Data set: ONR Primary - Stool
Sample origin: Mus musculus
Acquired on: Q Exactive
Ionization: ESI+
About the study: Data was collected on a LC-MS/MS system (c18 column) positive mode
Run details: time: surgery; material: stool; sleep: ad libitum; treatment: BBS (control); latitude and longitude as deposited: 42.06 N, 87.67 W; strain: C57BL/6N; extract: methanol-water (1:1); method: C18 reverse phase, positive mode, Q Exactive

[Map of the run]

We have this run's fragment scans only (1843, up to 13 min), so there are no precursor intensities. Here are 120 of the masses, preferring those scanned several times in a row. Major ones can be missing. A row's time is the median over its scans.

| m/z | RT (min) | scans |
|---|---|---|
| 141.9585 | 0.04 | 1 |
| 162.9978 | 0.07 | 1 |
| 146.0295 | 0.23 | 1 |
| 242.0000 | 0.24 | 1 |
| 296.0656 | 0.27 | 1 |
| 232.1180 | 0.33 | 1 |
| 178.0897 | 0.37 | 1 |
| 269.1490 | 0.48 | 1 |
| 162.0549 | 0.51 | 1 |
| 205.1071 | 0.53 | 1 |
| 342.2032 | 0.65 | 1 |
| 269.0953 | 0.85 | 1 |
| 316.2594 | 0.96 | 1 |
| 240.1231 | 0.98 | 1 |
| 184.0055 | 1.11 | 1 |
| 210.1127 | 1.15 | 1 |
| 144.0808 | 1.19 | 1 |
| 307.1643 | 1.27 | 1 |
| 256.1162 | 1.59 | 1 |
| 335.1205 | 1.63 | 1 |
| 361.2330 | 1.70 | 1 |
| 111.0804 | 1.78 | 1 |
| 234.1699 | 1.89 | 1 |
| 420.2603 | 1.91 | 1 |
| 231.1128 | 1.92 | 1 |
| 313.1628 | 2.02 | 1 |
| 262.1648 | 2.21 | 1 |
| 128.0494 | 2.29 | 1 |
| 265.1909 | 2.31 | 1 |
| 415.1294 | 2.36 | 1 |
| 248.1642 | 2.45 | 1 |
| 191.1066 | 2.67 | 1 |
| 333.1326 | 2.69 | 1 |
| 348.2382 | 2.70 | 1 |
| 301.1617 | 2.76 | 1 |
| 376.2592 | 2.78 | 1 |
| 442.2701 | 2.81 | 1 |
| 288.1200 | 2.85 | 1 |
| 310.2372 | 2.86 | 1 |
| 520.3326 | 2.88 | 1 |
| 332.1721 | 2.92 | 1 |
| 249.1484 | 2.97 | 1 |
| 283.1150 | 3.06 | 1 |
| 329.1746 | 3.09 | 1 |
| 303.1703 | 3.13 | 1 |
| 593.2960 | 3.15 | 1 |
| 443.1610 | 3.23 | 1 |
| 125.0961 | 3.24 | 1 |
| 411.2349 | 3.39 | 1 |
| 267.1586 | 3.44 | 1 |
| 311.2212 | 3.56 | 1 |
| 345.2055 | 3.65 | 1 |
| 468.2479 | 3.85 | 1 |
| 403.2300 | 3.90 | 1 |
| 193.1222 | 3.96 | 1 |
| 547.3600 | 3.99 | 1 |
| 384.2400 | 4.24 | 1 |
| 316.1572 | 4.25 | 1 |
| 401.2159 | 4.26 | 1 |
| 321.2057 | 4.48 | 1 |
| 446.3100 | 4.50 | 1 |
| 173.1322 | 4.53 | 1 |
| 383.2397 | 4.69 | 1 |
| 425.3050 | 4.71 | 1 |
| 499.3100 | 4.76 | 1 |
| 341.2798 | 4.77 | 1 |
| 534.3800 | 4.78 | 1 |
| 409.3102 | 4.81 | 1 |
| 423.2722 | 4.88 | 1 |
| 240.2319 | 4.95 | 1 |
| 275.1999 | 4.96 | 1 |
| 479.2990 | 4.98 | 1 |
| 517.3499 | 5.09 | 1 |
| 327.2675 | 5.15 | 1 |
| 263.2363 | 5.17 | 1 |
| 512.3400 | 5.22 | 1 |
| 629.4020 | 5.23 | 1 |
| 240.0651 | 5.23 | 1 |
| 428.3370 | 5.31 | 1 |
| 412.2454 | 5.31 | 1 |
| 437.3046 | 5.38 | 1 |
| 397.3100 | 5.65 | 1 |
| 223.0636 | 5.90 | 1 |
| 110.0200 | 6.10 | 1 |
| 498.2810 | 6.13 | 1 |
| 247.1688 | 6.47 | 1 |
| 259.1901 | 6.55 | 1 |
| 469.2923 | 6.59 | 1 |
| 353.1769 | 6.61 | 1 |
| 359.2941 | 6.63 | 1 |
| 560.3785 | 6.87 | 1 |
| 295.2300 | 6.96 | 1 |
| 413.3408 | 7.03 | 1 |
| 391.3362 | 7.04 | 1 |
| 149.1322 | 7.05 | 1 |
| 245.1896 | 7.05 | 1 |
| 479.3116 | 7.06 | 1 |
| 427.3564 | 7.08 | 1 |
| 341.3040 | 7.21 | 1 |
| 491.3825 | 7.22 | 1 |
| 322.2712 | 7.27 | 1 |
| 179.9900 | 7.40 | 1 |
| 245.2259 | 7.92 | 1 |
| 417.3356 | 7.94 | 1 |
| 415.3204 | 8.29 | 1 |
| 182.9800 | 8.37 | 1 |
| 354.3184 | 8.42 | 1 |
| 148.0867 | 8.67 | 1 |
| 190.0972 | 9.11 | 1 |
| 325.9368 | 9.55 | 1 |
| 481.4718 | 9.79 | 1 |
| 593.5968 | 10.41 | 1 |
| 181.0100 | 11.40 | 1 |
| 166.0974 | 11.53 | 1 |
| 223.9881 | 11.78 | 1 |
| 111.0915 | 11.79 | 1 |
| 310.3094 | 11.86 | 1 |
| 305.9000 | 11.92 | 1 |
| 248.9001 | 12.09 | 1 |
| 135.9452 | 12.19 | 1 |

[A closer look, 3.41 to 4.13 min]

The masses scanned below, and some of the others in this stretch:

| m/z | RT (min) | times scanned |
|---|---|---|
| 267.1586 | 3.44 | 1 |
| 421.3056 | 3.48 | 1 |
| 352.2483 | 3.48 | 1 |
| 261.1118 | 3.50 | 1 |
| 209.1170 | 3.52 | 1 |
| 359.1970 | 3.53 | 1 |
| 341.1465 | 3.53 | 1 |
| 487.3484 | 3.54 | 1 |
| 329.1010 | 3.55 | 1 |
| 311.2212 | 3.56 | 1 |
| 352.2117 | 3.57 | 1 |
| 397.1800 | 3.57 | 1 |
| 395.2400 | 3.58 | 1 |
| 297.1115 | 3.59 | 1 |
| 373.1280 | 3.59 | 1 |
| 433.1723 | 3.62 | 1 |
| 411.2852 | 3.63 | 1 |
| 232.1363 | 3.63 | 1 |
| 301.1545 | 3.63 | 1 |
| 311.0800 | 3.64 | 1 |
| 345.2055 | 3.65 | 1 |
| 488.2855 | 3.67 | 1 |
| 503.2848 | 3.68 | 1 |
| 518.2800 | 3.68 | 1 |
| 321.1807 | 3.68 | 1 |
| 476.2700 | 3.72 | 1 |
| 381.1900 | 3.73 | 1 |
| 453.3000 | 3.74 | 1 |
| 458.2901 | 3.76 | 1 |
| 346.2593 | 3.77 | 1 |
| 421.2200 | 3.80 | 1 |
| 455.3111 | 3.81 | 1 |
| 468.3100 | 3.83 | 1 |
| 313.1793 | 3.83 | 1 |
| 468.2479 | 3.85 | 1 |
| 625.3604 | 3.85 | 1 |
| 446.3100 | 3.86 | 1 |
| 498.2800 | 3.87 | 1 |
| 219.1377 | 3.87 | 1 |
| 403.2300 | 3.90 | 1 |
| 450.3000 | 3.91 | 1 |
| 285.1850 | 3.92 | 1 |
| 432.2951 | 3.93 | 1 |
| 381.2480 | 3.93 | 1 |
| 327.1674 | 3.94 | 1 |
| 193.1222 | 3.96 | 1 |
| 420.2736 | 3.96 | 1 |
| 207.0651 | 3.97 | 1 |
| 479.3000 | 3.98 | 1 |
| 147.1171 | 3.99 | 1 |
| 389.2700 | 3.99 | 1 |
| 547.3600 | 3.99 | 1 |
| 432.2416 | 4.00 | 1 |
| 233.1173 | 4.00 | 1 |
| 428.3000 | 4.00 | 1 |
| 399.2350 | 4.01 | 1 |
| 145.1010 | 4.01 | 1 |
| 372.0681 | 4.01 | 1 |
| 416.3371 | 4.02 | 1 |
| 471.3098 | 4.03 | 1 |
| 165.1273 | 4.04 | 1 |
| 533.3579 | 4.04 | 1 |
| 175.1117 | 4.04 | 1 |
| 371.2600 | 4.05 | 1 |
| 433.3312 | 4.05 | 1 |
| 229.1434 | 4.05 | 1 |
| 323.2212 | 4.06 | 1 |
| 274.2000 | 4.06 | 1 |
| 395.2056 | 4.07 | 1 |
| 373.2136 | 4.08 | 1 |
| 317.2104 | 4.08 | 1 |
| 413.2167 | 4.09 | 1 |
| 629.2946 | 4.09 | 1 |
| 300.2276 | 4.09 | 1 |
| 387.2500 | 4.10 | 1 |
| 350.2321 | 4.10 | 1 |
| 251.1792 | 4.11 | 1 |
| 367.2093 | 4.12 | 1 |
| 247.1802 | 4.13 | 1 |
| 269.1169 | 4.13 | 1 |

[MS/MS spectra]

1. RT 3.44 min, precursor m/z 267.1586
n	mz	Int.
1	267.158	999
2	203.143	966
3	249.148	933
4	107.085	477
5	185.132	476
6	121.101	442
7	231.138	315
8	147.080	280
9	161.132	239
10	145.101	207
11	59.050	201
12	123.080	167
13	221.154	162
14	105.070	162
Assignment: Likely formula C15H22O4 ([M+H]+, ion C15H23O4+). (p = 0.94).
Annotated peaks: m/z 59.050 C3H7O+ | m/z 105.070 C8H9+ (C7H14O4 lost) | m/z 107.085 C8H11+ (C7H12O4 lost) | m/z 121.101 C9H13+ (C6H10O4 lost) | m/z 123.080 C8H11O+ (C7H12O3 lost) | m/z 145.101 C11H13+ (C4H10O4 lost) | m/z 147.080 C10H11O+ (C5H12O3 lost) | m/z 161.132 C12H17+ (C3H6O4 lost) | m/z 185.132 C14H17+ | m/z 203.143 C14H19O+ (CH2O2 + H2O lost) | m/z 221.154 C14H21O2+ (CH2O2 lost) | m/z 231.138 C15H19O2+ (2 H2O lost) | m/z 249.148 C15H21O3+ (H2O lost) | m/z 267.158 precursor

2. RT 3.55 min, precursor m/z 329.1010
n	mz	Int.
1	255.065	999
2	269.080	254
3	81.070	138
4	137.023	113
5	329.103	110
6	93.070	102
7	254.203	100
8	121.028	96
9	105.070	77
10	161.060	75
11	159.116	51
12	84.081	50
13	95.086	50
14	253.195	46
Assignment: Likely formula C18H16O6 ([M+H]+, ion C18H17O6+). (p = 0.82).
Annotated peaks: m/z 81.070 C6H9+ | m/z 93.070 C7H9+ | m/z 95.086 C7H11+ | m/z 105.070 C8H9+ | m/z 121.028 C7H5O2+ | m/z 137.023 C7H5O3+ (C11H12O3 lost) | m/z 161.060 C10H9O2+ (C8H8O4 lost) | m/z 255.065 C15H11O4+ (C3H6O2 lost) | m/z 269.080 C16H13O4+ (C2H4O2 lost) | m/z 329.103 precursor

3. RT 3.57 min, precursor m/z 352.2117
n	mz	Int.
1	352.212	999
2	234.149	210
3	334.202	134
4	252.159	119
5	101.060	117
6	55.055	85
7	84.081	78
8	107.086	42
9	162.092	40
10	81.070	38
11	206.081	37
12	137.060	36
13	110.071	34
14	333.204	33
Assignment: Ion formula C19H30NO5+; adduct and structure open. (p = 0.97).
Annotated peaks: m/z 55.055 C4H7+ | m/z 81.070 C6H9+ | m/z 84.081 C5H10N+ | m/z 101.060 C5H9O2+ | m/z 107.086 C8H11+ | m/z 137.060 C8H9O2+ | m/z 162.092 C10H12NO+ (C9H18O4 lost) | m/z 206.081 C11H12NO3+ (C8H18O2 lost) | m/z 234.149 C14H20NO2+ (C5H10O3 lost) | m/z 252.159 C14H22NO3+ (C5H8O2 lost) | m/z 334.202 C19H28NO4+ (H2O lost) | m/z 352.212 precursor

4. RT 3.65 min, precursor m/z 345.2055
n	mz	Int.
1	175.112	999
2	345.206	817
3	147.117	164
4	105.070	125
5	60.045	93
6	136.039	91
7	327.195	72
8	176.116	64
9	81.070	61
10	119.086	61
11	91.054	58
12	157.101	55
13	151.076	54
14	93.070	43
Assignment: Ion formula C21H29O4+; adduct and structure open. (p = 1.00).
Annotated peaks: m/z 81.070 C6H9+ | m/z 91.054 C7H7+ | m/z 93.070 C7H9+ | m/z 105.070 C8H9+ | m/z 119.086 C9H11+ | m/z 147.117 C11H15+ (C10H14O4 lost) | m/z 151.076 C9H11O2+ (C12H18O2 lost) | m/z 157.101 C12H13+ (C9H16O4 lost) | m/z 175.112 C12H15O+ (C9H14O3 lost) | m/z 327.195 C21H27O3+ (H2O lost) | m/z 345.206 precursor

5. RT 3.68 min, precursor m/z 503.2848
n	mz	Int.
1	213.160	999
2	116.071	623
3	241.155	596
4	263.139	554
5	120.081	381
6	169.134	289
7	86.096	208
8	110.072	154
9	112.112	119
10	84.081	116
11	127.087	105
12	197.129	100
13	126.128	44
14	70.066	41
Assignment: Ion formula C26H39N4O6+; adduct and structure open. (p = 0.96).
Annotated peaks: m/z 70.066 C4H8N+ | m/z 84.081 C5H10N+ | m/z 86.096 C5H12N+ | m/z 110.072 C5H8N3+ | m/z 112.112 C7H14N+ | m/z 116.071 C5H10NO2+ | m/z 120.081 C8H10N+ | m/z 126.128 C8H16N+ | m/z 127.087 C6H11N2O+ | m/z 169.134 C9H17N2O+ | m/z 197.129 C10H17N2O2+ | m/z 213.160 C11H21N2O2+ | m/z 241.155 C12H21N2O3+ | m/z 263.139 C14H19N2O3+

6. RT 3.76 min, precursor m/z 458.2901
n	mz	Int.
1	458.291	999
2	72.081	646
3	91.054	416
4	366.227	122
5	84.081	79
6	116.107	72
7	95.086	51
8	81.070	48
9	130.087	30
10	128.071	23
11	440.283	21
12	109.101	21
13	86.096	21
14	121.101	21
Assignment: Best ion formula, uncertain: C27H40NO5+. (p = 0.82).
Annotated peaks: m/z 72.081 C4H10N+ | m/z 81.070 C6H9+ | m/z 84.081 C5H10N+ | m/z 91.054 C7H7+ | m/z 95.086 C7H11+ | m/z 116.107 C6H14NO+ | m/z 130.087 C6H12NO2+ | m/z 366.227 C20H32NO5+ (C7H8 lost) | m/z 458.291 precursor

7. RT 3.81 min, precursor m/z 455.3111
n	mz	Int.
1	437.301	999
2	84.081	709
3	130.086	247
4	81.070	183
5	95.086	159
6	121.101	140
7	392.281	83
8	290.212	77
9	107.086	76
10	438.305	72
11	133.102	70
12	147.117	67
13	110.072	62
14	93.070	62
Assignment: Likely formula C24H42N2O6 ([M+H]+, ion C24H43N2O6+). (p = 0.70).
Annotated peaks: m/z 81.070 C6H9+ | m/z 84.081 C5H10N+ | m/z 93.070 C7H9+ | m/z 95.086 C7H11+ | m/z 107.086 C8H11+ | m/z 121.101 C9H13+ | m/z 130.086 C6H12NO2+ | m/z 133.102 C10H13+ | m/z 147.117 C11H15+ | m/z 290.212 C18H28NO2+ (C6H15NO4 lost) | m/z 437.301 C24H41N2O5+ (H2O lost)

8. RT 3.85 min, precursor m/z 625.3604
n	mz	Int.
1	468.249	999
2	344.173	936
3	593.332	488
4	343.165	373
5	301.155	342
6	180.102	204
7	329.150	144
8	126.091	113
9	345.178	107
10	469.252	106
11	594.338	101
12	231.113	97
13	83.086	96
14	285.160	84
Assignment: Likely formula C34H48N4O7 ([M+H]+, ion C34H49N4O7+). (p = 0.98).
Annotated peaks: m/z 83.086 C6H11+ | m/z 126.091 C7H12NO+ | m/z 180.102 C10H14NO2+ | m/z 231.113 C13H15N2O2+ | m/z 285.160 C17H21N2O2+ | m/z 301.155 C17H21N2O3+ | m/z 329.150 C18H21N2O4+ | m/z 343.165 C19H23N2O4+ | m/z 344.173 C19H24N2O4+• | m/z 468.249 C26H34N3O5+ (C8H15NO2 lost) | m/z 593.332 C33H45N4O6+ (CH4O lost)

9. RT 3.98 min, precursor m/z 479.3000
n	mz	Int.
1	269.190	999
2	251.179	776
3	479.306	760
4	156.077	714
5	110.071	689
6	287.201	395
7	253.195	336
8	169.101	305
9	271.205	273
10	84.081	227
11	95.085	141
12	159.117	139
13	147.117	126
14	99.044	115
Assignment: Small ions: 169.101 C13H13+, 159.117 C12H15+, 147.117 C11H15+, 110.071 C5H8N3+, 99.044 C5H7O2+, 95.085 C7H11+, 84.081 C5H10N+. Tentative formulas, best first: C28H39N4O3+, score 0.09.

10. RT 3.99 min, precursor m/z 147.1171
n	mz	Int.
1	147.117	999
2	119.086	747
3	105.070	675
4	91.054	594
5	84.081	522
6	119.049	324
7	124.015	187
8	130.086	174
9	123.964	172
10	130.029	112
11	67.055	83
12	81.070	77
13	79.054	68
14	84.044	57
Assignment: Mass differences fit C2H4 to 119.086, C3H6 to 105.070, C4H8 to 91.054. Small ions: 119.086 C9H11+, 105.070 C8H9+, 91.054 C7H7+, 81.070 C6H9+, 79.054 C6H7+, 67.055 C5H7+.

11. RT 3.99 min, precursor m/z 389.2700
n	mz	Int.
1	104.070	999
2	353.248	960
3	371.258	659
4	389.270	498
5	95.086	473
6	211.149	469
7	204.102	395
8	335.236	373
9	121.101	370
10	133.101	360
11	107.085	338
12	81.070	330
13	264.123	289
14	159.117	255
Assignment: Best ion formula, uncertain: C24H37O4+. (p = 0.76). Likely class: Steroids and steroid derivatives.
Annotated peaks: m/z 81.070 C6H9+ | m/z 95.086 C7H11+ | m/z 107.085 C8H11+ | m/z 121.101 C9H13+ | m/z 133.101 C10H13+ | m/z 159.117 C12H15+ | m/z 211.149 C16H19+ (C8H18O4 lost) | m/z 335.236 C24H31O+ (3 H2O lost) | m/z 353.248 C24H33O2+ (2 H2O lost) | m/z 371.258 C24H35O3+ (H2O lost) | m/z 389.270 precursor

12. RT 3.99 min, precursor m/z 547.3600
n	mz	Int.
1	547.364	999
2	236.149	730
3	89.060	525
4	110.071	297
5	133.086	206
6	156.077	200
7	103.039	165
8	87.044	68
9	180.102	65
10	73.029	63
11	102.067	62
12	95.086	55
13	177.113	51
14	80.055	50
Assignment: Small ions: 133.086 C6H13O3+, 110.071 C5H8N3+, 103.039 C4H7O3+, 95.086 C7H11+, 89.060 C4H9O2+, 87.044 C4H7O2+, 73.029 C3H5O2+.

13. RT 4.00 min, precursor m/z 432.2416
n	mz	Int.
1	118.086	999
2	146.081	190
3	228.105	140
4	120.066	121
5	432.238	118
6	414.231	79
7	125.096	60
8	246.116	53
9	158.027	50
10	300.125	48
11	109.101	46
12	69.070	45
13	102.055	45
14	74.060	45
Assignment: Tentative formulas, best first: C21H38NO6S+, score 0.65. The first would be C21H37NO6S as [M+H]+. Under C21H38NO6S+: assigned ions: 414.231 C21H36NO5S+, 300.125 C14H22NO4S+, 246.116 C11H20NO3S+, 228.105 C11H18NO2S+, 158.027 C6H8NO2S+, 146.081 C6H12NO3+, 125.096 C8H13O+, 120.066 C4H10NO3+, 118.086 C5H12NO2+, 109.101 C8H13+, 102.055 C4H8NO2+, 74.060 C3H8NO+, 69.070 C5H9+.

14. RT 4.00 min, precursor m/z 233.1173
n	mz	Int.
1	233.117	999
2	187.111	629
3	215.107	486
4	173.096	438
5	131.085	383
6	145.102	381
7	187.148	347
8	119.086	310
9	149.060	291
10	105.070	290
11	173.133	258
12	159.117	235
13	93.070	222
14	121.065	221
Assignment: Ion formula C14H17O3+; adduct and structure open. (p = 1.00).
Annotated peaks: m/z 93.070 C7H9+ (C7H8O3 lost) | m/z 105.070 C8H9+ (C6H8O3 lost) | m/z 119.086 C9H11+ (C5H6O3 lost) | m/z 121.065 C8H9O+ (C6H8O2 lost) | m/z 131.085 C10H11+ (C4H6O3 lost) | m/z 145.102 C11H13+ (C3H4O3 lost) | m/z 149.060 C9H9O2+ (C5H8O lost) | m/z 159.117 C12H15+ (C2H2O3 lost) | m/z 173.096 C12H13O+ (C2H4O2 lost) | m/z 187.111 C13H15O+ (CH2O2 lost) | m/z 215.107 C14H15O2+ (H2O lost) | m/z 233.117 precursor

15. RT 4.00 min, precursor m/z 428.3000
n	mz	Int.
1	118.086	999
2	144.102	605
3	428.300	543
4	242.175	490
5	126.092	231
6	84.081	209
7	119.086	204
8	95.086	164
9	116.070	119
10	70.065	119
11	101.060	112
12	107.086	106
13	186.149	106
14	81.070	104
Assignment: Ion formula C23H42NO6+; adduct and structure open. (p = 0.95).
Annotated peaks: m/z 70.065 C4H8N+ | m/z 81.070 C6H9+ | m/z 84.081 C5H10N+ | m/z 95.086 C7H11+ | m/z 101.060 C5H9O2+ | m/z 107.086 C8H11+ | m/z 116.070 C5H10NO2+ | m/z 118.086 C5H12NO2+ | m/z 119.086 C9H11+ | m/z 126.092 C7H12NO+ | m/z 144.102 C7H14NO2+ | m/z 186.149 C10H20NO2+ | m/z 242.175 C13H24NO3+ (C10H18O3 lost) | m/z 428.300 precursor

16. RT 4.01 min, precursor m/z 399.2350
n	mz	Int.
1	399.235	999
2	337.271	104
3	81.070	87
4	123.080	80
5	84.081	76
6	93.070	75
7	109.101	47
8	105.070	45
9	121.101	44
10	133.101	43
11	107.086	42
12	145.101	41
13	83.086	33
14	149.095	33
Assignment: Small ions: 145.101 C11H13+, 133.101 C10H13+, 121.101 C9H13+, 109.101 C8H13+, 107.086 C8H11+, 105.070 C8H9+, 93.070 C7H9+, 84.081 C5H10N+, 83.086 C6H11+, 81.070 C6H9+.

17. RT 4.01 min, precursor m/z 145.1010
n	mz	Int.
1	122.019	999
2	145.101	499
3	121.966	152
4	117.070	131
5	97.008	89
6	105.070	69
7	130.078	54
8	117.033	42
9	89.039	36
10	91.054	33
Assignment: Ion formula C11H13+; adduct and structure open. Much of the strong signal is not assigned to this ion.

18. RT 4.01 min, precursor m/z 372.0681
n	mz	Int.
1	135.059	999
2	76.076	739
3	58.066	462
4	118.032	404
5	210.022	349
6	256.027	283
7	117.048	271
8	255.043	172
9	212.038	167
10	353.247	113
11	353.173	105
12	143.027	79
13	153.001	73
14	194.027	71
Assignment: Likely formula C14H17N3O5S2 ([M+H]+, ion C14H18N3O5S2+). (p = 0.80). Likely class: Benzothiazines.
Annotated peaks: m/z 58.066 C3H8N+ | m/z 76.076 C3H10NO+ | m/z 117.048 C4H9N2S+ | m/z 118.032 C4H8NOS+ | m/z 135.059 C4H11N2OS+ | m/z 143.027 C5H7N2OS+ | m/z 153.001 C7H5O2S+ | m/z 194.027 C9H8NO2S+ (C5H10N2O3S lost) | m/z 210.022 C9H8NO3S+ (C5H10N2O2S lost) | m/z 212.038 C9H10NO3S+ (C5H8N2O2S lost) | m/z 255.043 C10H11N2O4S+ (C4H7NOS lost) | m/z 256.027 C10H10NO5S+ (C4H8N2S lost)
Candidates for C14H17N3O5S2 [M+H]+, with the chance of each: CC(O)CNC(=S)NC(=O)C1=C(O)c2ccccc2S(=O)(=O)N1C (in silico) 12% | other 88%

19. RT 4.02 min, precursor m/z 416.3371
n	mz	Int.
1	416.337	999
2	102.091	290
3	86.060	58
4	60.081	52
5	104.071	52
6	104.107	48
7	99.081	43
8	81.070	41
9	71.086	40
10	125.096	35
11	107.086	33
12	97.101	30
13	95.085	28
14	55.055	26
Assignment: Best ion formula, uncertain: C23H46NO5+. (p = 0.85).
Annotated peaks: m/z 55.055 C4H7+ | m/z 60.081 C3H10N+ | m/z 71.086 C5H11+ | m/z 81.070 C6H9+ | m/z 86.060 C4H8NO+ | m/z 95.085 C7H11+ | m/z 97.101 C7H13+ | m/z 99.081 C6H11O+ | m/z 102.091 C5H12NO+ | m/z 104.071 C4H10NO2+ | m/z 104.107 C5H14NO+ | m/z 107.086 C8H11+ | m/z 125.096 C8H13O+ | m/z 416.337 precursor

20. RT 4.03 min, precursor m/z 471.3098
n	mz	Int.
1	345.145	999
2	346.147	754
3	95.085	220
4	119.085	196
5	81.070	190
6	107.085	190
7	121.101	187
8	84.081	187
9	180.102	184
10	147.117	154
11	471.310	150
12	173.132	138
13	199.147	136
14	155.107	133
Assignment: Small ions: 173.132 C13H17+, 155.107 C9H15O2+, 147.117 C11H15+, 121.101 C9H13+, 119.085 C9H11+, 107.085 C8H11+, 95.085 C7H11+, 84.081 C5H10N+, 81.070 C6H9+.

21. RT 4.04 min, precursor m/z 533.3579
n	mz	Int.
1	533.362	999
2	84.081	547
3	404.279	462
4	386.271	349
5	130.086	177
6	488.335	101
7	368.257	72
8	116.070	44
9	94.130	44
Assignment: Mass differences fit CH3NO to 488.335. Tentative formulas, best first: C30H49N2O6+, score 0.66. Under C30H49N2O6+: assigned ions: 488.335 C29H46NO5+, 404.279 C24H38NO4+, 386.271 C24H36NO3+, 368.257 C24H34NO2+, 130.086 C6H12NO2+, 116.070 C5H10NO2+, 84.081 C5H10N+.

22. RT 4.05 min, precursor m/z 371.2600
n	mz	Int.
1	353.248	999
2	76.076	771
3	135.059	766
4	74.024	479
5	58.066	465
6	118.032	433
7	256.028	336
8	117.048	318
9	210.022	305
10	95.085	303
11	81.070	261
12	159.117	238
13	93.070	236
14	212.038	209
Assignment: Best ion formula, uncertain: C24H35O3+.

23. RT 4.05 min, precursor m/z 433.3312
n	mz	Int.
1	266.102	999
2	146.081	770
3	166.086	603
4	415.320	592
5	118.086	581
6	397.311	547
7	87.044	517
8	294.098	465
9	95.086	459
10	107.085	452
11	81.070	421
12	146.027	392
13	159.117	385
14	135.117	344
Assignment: Mass differences fit H2O to 415.320, 2 H2O to 397.311. Small ions: 166.086 C9H12NO2+, 159.117 C12H15+, 146.081 C6H12NO3+, 135.117 C10H15+, 118.086 C5H12NO2+, 107.085 C8H11+, 95.086 C7H11+, 87.044 C4H7O2+, 81.070 C6H9+.

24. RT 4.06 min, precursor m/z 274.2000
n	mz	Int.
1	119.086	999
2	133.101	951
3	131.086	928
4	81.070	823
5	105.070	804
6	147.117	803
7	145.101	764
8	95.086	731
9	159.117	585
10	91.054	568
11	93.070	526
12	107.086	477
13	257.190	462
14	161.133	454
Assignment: Likely formula C14H27NO4 ([M+H]+, ion C14H28NO4+). (p = 0.73).
Annotated peaks: m/z 81.070 C6H9+ (C8H19NO4 lost) | m/z 91.054 C7H7+ | m/z 93.070 C7H9+ | m/z 95.086 C7H11+ (C7H17NO4 lost) | m/z 105.070 C8H9+ | m/z 107.086 C8H11+ | m/z 119.086 C9H11+ | m/z 131.086 C10H11+ | m/z 133.101 C10H13+ | m/z 145.101 C11H13+ | m/z 147.117 C11H15+ | m/z 159.117 C12H15+ | m/z 161.133 C12H17+

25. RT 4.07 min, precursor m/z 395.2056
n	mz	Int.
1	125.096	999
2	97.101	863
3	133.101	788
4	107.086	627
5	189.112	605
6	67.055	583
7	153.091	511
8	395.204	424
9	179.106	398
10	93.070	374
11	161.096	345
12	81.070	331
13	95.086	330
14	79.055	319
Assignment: Level 4: C21H31O7+.
Annotated peaks: m/z 67.055 C5H7+ | m/z 79.055 C6H7+ | m/z 81.070 C6H9+ | m/z 93.070 C7H9+ | m/z 95.086 C7H11+ | m/z 97.101 C7H13+ | m/z 107.086 C8H11+ | m/z 125.096 C8H13O+ | m/z 133.101 C10H13+ | m/z 153.091 C9H13O2+ | m/z 161.096 C11H13O+ | m/z 179.106 C11H15O2+ | m/z 189.112 C9H17O4+ | m/z 395.204 precursor

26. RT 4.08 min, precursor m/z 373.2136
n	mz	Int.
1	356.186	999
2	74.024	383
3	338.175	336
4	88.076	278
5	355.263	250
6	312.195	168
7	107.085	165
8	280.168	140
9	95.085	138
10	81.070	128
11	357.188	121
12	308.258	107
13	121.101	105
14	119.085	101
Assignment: Best ion formula, uncertain: C24H30NaO2+. Another ion of the same compound would help confirm this.

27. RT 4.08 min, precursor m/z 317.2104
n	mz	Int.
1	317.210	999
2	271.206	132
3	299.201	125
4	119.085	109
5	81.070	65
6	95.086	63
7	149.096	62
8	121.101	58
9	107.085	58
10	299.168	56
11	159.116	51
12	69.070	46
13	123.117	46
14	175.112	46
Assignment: Mass differences fit H2O to 299.201, CH2O2 to 271.206. Small ions: 159.116 C12H15+, 149.096 C10H13O+, 123.117 C9H15+, 121.101 C9H13+, 119.085 C9H11+, 107.085 C8H11+, 95.086 C7H11+, 81.070 C6H9+, 69.070 C5H9+.

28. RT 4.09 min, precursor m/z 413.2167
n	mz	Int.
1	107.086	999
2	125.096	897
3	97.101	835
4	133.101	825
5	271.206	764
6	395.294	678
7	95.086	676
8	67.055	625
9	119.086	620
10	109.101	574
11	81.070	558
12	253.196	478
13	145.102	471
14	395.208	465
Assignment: Likely formula C21H32O8 ([M+H]+, ion C21H33O8+). (p = 0.76).
Annotated peaks: m/z 67.055 C5H7+ | m/z 81.070 C6H9+ | m/z 95.086 C7H11+ | m/z 97.101 C7H13+ | m/z 107.086 C8H11+ | m/z 109.101 C8H13+ | m/z 119.086 C9H11+ | m/z 125.096 C8H13O+ | m/z 133.101 C10H13+ | m/z 145.102 C11H13+ | m/z 253.196 C19H25+ | m/z 271.206 C19H27O+ (C2H6O7 lost)

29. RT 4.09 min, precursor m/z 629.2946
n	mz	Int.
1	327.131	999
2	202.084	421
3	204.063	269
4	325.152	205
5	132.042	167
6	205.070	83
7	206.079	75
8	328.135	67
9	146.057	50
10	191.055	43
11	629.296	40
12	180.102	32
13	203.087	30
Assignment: Likely formula C33H42N4O7 ([M+Na]+, ion C33H42N4NaO7+). (p = 0.73).
Annotated peaks: m/z 132.042 C6H7NNaO+ | m/z 146.057 C7H9NNaO+ | m/z 191.055 C7H11O6+ | m/z 202.084 C10H13NNaO2+ | m/z 204.063 C9H11NNaO3+ | m/z 206.079 C9H13NNaO3+ | m/z 629.296 precursor

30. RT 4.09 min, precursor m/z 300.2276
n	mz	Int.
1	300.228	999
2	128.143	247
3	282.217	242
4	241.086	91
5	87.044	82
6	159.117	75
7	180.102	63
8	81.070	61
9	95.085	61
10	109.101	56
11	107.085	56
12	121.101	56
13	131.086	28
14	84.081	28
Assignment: Mass differences fit H2O to 282.217. Small ions: 128.143 C8H18N+, 121.101 C9H13+, 109.101 C8H13+, 107.085 C8H11+, 95.085 C7H11+, 87.044 C4H7O2+, 84.081 C5H10N+, 81.070 C6H9+.

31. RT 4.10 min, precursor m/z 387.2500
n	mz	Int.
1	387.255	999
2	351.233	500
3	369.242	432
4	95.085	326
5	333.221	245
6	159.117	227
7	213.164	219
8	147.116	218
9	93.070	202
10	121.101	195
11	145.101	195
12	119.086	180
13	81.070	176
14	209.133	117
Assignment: Small ions: 159.117 C12H15+, 147.116 C11H15+, 145.101 C11H13+, 121.101 C9H13+, 119.086 C9H11+, 95.085 C7H11+, 93.070 C7H9+, 81.070 C6H9+.

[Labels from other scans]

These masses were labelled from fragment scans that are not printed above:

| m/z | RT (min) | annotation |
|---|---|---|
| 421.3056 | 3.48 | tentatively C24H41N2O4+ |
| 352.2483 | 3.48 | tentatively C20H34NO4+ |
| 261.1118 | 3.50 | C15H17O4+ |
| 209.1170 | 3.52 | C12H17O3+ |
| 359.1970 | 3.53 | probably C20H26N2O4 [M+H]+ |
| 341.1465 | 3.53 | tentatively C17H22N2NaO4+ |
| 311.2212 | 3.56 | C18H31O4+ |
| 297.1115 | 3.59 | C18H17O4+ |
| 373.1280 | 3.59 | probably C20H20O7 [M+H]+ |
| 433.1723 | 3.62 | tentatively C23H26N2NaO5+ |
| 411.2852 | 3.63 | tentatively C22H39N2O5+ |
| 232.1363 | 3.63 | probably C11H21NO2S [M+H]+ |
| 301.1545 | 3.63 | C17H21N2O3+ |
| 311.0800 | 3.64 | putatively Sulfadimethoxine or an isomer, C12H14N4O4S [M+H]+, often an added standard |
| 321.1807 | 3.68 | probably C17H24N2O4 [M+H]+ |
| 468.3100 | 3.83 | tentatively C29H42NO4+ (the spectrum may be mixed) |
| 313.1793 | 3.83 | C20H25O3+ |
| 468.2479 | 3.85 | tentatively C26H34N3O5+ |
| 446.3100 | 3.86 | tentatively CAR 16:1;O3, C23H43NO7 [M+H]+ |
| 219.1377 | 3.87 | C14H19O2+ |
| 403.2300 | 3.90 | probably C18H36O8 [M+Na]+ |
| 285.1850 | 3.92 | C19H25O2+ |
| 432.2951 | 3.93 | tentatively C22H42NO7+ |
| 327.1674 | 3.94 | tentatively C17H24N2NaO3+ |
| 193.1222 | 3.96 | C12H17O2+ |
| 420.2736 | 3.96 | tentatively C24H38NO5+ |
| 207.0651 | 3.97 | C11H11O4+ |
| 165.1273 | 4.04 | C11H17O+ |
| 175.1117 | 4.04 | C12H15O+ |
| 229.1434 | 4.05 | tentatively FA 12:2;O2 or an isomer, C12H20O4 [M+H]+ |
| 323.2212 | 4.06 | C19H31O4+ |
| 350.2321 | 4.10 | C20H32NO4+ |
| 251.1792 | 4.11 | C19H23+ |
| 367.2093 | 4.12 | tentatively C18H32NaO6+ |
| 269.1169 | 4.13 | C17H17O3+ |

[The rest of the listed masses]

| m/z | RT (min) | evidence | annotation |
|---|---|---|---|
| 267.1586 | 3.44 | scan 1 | probably C15H22O4 [M+H]+ |
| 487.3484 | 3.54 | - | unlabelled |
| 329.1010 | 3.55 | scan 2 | probably C18H16O6 [M+H]+ |
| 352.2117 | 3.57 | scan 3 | C19H30NO5+ |
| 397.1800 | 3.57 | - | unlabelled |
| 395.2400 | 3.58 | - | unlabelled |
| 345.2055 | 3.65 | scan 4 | C21H29O4+ |
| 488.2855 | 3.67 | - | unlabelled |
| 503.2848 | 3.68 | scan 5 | C26H39N4O6+ |
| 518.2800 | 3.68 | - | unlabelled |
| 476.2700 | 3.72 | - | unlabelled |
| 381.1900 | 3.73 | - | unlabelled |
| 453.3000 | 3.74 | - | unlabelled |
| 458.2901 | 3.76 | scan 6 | tentatively C27H40NO5+ |
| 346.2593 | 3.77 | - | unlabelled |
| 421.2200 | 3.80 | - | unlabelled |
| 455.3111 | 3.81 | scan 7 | probably C24H42N2O6 [M+H]+ |
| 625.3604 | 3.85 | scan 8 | probably C34H48N4O7 [M+H]+ |
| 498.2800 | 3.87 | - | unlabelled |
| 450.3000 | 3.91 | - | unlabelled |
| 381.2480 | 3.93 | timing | probably [M+H]+ of the molecule that gives 403.2300 (C18H36O8) |
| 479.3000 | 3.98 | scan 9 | unlabelled |
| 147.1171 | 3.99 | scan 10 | unlabelled |
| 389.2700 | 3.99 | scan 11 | tentatively C24H37O4+ |
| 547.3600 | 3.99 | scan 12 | unlabelled |
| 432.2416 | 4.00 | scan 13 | unlabelled |
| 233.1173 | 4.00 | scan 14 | C14H17O3+ |
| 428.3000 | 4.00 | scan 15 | C23H42NO6+ |
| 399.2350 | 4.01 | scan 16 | unlabelled |
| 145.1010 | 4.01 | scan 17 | probably C11H13+ (the spectrum may be mixed) |
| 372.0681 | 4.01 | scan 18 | probably C14H17N3O5S2 [M+H]+ |
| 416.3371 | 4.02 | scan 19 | tentatively C23H46NO5+ |
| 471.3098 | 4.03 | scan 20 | unlabelled |
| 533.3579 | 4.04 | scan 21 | unlabelled |
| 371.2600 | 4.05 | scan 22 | tentatively C24H35O3+ |
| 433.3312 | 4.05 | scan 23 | unlabelled |
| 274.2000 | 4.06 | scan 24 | probably C14H27NO4 [M+H]+ |
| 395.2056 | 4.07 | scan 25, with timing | probably [M+H-H2O]+ of the molecule that gives 413.2167 (C21H32O8) |
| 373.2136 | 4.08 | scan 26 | tentatively C24H30NaO2+ |
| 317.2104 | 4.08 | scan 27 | unlabelled |
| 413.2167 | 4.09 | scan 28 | probably C21H32O8 [M+H]+ |
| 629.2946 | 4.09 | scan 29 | probably C33H42N4O7 [M+Na]+ |
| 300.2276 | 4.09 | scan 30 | unlabelled |
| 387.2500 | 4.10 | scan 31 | unlabelled |
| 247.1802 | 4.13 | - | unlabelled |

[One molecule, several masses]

- At 3.90 min, 2 masses probably come from one molecule, C18H36O8: 403.2300 [M+Na]+ and 381.2480 [M+H]+.
- At 4.09 min, 2 masses probably come from one molecule, C21H32O8: 413.2167 [M+H]+ and 395.2056 [M+H-H2O]+.